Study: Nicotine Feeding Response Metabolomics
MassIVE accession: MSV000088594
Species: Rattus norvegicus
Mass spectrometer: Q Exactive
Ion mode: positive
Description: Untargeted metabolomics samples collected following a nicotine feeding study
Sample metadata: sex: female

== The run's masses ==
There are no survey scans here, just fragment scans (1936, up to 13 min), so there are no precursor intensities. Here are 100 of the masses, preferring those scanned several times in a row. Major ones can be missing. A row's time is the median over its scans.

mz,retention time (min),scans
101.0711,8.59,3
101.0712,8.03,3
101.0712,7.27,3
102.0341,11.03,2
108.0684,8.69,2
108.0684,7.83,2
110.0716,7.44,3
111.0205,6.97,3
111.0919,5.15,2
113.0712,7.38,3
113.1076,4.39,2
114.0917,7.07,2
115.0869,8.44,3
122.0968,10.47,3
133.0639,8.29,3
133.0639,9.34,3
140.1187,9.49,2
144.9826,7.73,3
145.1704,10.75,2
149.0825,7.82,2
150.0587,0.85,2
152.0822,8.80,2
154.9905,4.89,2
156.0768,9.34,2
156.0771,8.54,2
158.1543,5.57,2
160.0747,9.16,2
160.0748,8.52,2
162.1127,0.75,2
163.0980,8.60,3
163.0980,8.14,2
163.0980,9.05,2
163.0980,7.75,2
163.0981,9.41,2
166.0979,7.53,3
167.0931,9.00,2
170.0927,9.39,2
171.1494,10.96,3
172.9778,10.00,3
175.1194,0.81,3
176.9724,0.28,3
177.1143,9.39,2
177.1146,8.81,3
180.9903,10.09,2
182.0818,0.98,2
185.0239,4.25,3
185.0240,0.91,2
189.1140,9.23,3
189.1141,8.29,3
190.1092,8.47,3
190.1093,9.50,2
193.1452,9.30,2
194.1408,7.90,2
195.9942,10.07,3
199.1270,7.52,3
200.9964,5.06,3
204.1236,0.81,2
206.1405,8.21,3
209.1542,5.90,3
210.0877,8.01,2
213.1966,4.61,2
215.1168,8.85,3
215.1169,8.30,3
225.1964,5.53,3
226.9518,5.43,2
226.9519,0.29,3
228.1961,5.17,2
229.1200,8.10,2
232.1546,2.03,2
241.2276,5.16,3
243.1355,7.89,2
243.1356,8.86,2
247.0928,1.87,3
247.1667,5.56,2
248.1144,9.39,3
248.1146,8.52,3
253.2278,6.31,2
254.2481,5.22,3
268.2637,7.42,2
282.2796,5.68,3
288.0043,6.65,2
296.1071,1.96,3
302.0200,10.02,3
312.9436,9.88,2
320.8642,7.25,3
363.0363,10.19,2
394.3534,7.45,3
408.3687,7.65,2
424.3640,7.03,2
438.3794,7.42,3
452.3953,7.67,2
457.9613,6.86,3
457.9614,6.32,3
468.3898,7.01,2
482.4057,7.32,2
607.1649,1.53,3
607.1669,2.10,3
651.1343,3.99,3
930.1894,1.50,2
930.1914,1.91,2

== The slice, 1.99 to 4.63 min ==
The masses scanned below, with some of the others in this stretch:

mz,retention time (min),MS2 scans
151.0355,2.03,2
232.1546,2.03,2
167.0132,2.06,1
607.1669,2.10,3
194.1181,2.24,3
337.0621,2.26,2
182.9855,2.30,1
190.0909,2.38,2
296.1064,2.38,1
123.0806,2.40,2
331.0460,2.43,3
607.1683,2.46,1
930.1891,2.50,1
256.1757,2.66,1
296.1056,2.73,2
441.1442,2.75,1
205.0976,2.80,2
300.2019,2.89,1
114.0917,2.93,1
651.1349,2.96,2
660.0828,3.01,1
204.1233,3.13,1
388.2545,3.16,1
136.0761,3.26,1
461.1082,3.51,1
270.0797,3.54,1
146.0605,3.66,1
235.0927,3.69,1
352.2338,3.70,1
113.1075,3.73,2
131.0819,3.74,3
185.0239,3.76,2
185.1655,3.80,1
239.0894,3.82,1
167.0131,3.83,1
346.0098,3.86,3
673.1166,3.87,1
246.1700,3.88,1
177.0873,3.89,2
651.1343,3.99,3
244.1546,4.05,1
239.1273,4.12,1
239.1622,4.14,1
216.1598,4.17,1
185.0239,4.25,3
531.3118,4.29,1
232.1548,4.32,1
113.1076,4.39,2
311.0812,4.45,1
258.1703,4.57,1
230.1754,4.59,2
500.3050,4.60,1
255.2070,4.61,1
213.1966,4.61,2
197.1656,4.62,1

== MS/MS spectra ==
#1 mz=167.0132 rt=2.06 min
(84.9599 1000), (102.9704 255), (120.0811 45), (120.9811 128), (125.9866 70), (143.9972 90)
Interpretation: Reads as inorganic or metal-containing ion. Confidence 0.80.

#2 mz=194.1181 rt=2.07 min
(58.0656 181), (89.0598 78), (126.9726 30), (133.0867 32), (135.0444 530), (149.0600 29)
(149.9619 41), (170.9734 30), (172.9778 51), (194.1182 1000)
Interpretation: Tentative composition C11H16NO2+. Confidence 0.66.
Peak formulas, by exact mass: m/z 194.1182 C11H16NO2+ precursor; m/z 149.0600 C9H9O2+; m/z 135.0444 C8H7O2+; m/z 58.0656 C3H8N+
Ranked candidates for C11H16NO2 [M]+: 0.47 (3-carboxyphenyl)methyl-trimethylazanium, C[N+](C)(C)Cc1cccc(C(=O)O)c1; 0.05 (4-carboxyphenyl)methyl-trimethylazanium, C[N+](C)(C)Cc1ccc(C(=O)O)cc1; 0.48 something else

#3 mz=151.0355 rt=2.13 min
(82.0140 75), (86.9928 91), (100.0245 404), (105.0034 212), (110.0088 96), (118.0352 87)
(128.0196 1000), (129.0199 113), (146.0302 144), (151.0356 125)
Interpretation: Likely magnesium adduct ion: MgC5H7N2O2+. Confidence 0.79.

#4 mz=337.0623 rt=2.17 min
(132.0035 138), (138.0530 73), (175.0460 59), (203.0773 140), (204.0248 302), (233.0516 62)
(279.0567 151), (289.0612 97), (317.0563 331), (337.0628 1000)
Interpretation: Losses from the precursor: HF to 317.0563.

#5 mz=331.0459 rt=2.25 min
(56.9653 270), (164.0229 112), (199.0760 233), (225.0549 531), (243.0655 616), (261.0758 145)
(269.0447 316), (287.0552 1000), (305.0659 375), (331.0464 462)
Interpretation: Losses from the precursor: CO2 to 287.0552. Tentative formulas, best first: C16H11O8+ 0.48.

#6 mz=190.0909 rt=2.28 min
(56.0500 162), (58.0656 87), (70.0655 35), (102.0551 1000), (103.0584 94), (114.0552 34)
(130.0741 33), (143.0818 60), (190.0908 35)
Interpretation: Tentatively 2-[3-(carboxymethyl)imidazolidin-1-yl]acetic acid, O=C(O)CN1CCN(CC(=O)O)C1 (C7H12N2O4, [M+H]+). Confidence 0.58. Likely class: Carboxylic acids and derivatives. What was isolated is the M+1 isotope of that ion.

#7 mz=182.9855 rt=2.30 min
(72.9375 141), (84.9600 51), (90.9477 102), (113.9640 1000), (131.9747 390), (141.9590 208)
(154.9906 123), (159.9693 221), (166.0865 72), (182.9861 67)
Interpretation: Reads as inorganic or metal-containing ion. Confidence 0.80.

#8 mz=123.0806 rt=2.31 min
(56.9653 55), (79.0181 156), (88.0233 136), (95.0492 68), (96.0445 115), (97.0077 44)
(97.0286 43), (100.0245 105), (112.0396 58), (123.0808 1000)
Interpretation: C8H11O+; most likely C8H10O as [M+H]+. No structure assigned.

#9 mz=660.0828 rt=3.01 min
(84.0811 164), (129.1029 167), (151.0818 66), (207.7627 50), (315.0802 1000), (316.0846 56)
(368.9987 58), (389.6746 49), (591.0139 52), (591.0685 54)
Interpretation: Fragments with one fitting formula: 129.1029 C6H13N2O+, 84.0811 C5H10N+.

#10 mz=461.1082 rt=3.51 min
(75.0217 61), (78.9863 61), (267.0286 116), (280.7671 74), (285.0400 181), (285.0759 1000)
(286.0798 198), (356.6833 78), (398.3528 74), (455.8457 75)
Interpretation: C22H21O11+; most likely C22H20O11 as [M+H]+. No structure assigned. Confidence 0.85. Likely class: Flavonoids.
Peak formulas, by exact mass: m/z 285.0759 C16H13O5+; m/z 285.0400 C15H9O6+
Ranked candidates for C22H20O11 [M+H]+: 0.18 Oroxyloside, COc1c(OC2OC(C(=O)O)C(O)C(O)C2O)cc2oc(-c3ccccc3)cc(=O)c2c1O; 0.03 COc1cc(OC2OC(C(=O)O)C(O)C(O)C2O)c2c(=O)c(-c3ccc(O)cc3)coc2c1; 0.03 Acacetin 7-O-glucuronide, COc1ccc(-c2cc(=O)c3c(O)cc(OC4OC(C(=O)O)C(O)C(O)C4O)cc3o2)cc1; 0.76 something else

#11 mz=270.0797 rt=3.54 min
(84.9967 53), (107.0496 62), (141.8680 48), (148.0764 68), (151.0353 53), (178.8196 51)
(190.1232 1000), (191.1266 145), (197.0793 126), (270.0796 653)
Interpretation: Losses from the precursor: SO3 to 190.1232. Fragments with one fitting formula: 107.0496 C7H7O+. Tentative formulas, best first: C12H16NO4S+ 0.46.

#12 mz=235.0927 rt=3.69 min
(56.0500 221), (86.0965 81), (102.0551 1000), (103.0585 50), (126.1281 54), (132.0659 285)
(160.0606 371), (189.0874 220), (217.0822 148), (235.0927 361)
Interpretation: [M+H]+ of C8H14N2O6, probably Ethylenediaminetriacetic acid, O=C(O)CNCCN(CC(=O)O)CC(=O)O. Confidence 0.71. Likely class: Carboxylic acids and derivatives.
Peak formulas, by exact mass: m/z 235.0927 C8H15N2O6+ precursor; m/z 217.0822 C8H13N2O5+; m/z 189.0874 C7H13N2O4+; m/z 160.0606 C6H10NO4+ (*CCN(CC(=O)O)CC(=O)O); m/z 132.0659 C5H10NO3+; m/z 102.0551 C4H8NO2+ (*CCNCC(=O)O); m/z 86.0965 C5H12N+; m/z 56.0500 C3H6N+
Ranked candidates for C8H14N2O6 [M+H]+: 0.71 Ethylenediaminetriacetic acid, O=C(O)CNCCN(CC(=O)O)CC(=O)O; 0.29 something else

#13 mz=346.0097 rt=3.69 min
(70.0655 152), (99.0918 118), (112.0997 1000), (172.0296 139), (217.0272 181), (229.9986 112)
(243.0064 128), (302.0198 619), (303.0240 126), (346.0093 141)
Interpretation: Losses from the precursor: CO2 to 302.0198. Fragments with one fitting formula: 99.0918 C5H11N2+, 70.0655 C4H8N+.

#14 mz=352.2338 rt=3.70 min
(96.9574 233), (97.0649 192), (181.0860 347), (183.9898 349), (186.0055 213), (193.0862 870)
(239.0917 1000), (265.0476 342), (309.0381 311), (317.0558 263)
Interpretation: Tentative composition C16H34NO7+. The call may need more than this one scan. Much of the strong signal is not assigned to this ion.

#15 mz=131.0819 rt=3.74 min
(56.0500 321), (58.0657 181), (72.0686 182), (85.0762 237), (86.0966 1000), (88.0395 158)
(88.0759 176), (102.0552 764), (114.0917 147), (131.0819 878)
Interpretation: C5H11N2O2+; most likely C5H10N2O2 as [M+H]+. No structure assigned. Confidence 0.87.
Peak formulas, by exact mass: m/z 131.0819 C5H11N2O2+ precursor; m/z 102.0552 C4H8NO2+; m/z 88.0759 C4H10NO+; m/z 88.0395 C3H6NO2+; m/z 85.0762 C4H9N2+; m/z 58.0657 C3H8N+; m/z 56.0500 C3H6N+
Ranked candidates for C5H10N2O2 [M+H]+: 0.26 2-imidazolidin-1-ylacetic acid, O=C(O)CN1CCNC1; 0.74 something else

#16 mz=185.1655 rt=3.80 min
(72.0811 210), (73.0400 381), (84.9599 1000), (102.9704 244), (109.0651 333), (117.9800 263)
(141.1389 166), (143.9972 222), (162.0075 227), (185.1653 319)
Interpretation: Tentative composition C10H21N2O+. The call may need more than this one scan. Much of the strong signal is not assigned to this ion.

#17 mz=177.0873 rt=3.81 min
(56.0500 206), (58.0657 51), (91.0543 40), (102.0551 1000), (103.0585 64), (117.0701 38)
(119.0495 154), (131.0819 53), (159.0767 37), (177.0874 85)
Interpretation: [M+H]+ of C6H12N2O4, probably Ethylenediaminediacetic acid, O=C(O)CNCCNCC(=O)O. Confidence 0.72. Likely class: Carboxylic acids and derivatives.
Peak formulas, by exact mass: m/z 177.0874 C6H13N2O4+ precursor; m/z 131.0819 C5H11N2O2+; m/z 102.0551 C4H8NO2+ (*CCNCC(=O)O); m/z 58.0657 C3H8N+; m/z 56.0500 C3H6N+
Ranked candidates for C6H12N2O4 [M+H]+: 0.72 Ethylenediaminediacetic acid, O=C(O)CNCCNCC(=O)O; 0.11 2-[2-aminoethyl(carboxymethyl)amino]acetic acid, NCCN(CC(=O)O)CC(=O)O; 0.17 something else

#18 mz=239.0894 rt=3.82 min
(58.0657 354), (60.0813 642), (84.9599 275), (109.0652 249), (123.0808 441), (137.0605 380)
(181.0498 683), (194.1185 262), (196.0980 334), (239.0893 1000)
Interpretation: Ion formula C10H16NaO5+; adduct and structure open. This ion alone may not settle the call.

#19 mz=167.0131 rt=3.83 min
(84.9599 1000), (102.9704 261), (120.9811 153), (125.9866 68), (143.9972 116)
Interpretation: Reads as inorganic or metal-containing ion. Confidence 0.80.

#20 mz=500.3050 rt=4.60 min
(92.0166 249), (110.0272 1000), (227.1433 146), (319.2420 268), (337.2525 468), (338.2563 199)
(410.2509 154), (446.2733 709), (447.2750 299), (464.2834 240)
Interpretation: Tentatively CC(CCC(=O)NCCS(=O)O)C1CCC2C3C(O)CC4CC(O)CCC4(C)C3CC(O)C12C (C26H45NO6S, [M+H]+). Confidence 0.68. Likely class: Steroids and steroid derivatives.
Peak formulas, by exact mass: m/z 464.2834 C26H42NO4S+; m/z 446.2733 C26H40NO3S+; m/z 410.2509 C26H36NOS+; m/z 337.2525 C24H33O+; m/z 319.2420 C24H31+; m/z 227.1433 C16H19O+; m/z 110.0272 C2H8NO2S+; m/z 92.0166 C2H6NOS+
Ranked candidates for C26H45NO6S [M+H]+: 0.68 CC(CCC(=O)NCCS(=O)O)C1CCC2C3C(O)CC4CC(O)CCC4(C)C3CC(O)C12C; 0.32 something else

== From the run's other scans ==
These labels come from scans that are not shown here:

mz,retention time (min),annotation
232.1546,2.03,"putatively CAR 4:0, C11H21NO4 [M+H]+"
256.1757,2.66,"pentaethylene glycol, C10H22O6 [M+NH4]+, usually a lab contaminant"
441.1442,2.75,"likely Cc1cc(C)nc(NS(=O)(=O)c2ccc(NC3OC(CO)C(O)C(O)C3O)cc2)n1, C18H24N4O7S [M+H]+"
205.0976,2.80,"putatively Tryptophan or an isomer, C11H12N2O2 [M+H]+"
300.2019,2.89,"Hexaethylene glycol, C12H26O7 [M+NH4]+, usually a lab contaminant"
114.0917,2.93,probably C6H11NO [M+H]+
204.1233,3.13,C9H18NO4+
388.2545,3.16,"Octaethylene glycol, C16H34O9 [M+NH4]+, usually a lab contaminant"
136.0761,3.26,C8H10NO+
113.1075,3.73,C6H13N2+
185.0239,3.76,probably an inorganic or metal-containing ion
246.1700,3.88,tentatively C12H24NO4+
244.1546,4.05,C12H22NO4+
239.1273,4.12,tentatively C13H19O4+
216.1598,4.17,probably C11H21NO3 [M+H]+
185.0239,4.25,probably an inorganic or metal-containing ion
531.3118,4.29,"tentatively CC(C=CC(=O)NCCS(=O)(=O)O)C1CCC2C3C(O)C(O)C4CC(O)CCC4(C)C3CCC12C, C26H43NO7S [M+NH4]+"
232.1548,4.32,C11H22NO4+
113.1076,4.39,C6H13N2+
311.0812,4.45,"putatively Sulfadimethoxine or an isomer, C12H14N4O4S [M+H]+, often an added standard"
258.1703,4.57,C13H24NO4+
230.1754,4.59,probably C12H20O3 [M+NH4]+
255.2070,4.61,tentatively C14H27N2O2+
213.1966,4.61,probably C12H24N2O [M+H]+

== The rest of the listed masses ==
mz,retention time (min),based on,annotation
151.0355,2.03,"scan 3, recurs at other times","probably a magnesium adduct ion (perhaps background, or a peak's tail)"
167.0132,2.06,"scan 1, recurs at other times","probably an inorganic or metal-containing ion (perhaps background, or a peak's tail)"
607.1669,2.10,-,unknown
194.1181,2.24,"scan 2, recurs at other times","tentatively C11H16NO2+ (perhaps background, or a peak's tail)"
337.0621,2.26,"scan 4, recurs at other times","unknown (perhaps background, or a peak's tail)"
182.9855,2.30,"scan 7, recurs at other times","probably an inorganic or metal-containing ion (perhaps background, or a peak's tail)"
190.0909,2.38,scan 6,perhaps an isotope peak of C7H13N2O4+
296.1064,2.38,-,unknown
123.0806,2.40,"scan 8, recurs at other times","probably C8H10O [M+H]+ (perhaps background, or a peak's tail)"
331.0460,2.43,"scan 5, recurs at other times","unknown (perhaps background, or a peak's tail)"
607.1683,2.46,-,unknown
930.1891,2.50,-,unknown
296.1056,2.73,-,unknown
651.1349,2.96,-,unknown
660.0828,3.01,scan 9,unknown
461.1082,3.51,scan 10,probably C22H20O11 [M+H]+
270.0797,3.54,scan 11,unknown
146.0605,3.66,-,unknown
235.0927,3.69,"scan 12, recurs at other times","likely Ethylenediaminetriacetic acid, C8H14N2O6 [M+H]+ (perhaps background, or a peak's tail)"
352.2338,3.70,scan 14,tentatively C16H34NO7+ (the spectrum may be mixed)
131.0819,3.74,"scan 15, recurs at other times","probably C5H10N2O2 [M+H]+ (perhaps background, or a peak's tail)"
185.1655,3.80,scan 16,tentatively C10H21N2O+ (the spectrum may be mixed)
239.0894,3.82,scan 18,probably C10H16NaO5+
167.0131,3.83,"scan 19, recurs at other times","probably an inorganic or metal-containing ion (perhaps background, or a peak's tail)"
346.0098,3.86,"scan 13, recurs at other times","unknown (perhaps background, or a peak's tail)"
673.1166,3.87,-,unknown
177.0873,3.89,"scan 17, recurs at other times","likely Ethylenediaminediacetic acid, C6H12N2O4 [M+H]+ (perhaps background, or a peak's tail)"
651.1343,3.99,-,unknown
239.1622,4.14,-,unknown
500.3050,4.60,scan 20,"tentatively CC(CCC(=O)NCCS(=O)O)C1CCC2C3C(O)CC4CC(O)CCC4(C)C3CC(O)C12C, C26H45NO6S [M+H]+"
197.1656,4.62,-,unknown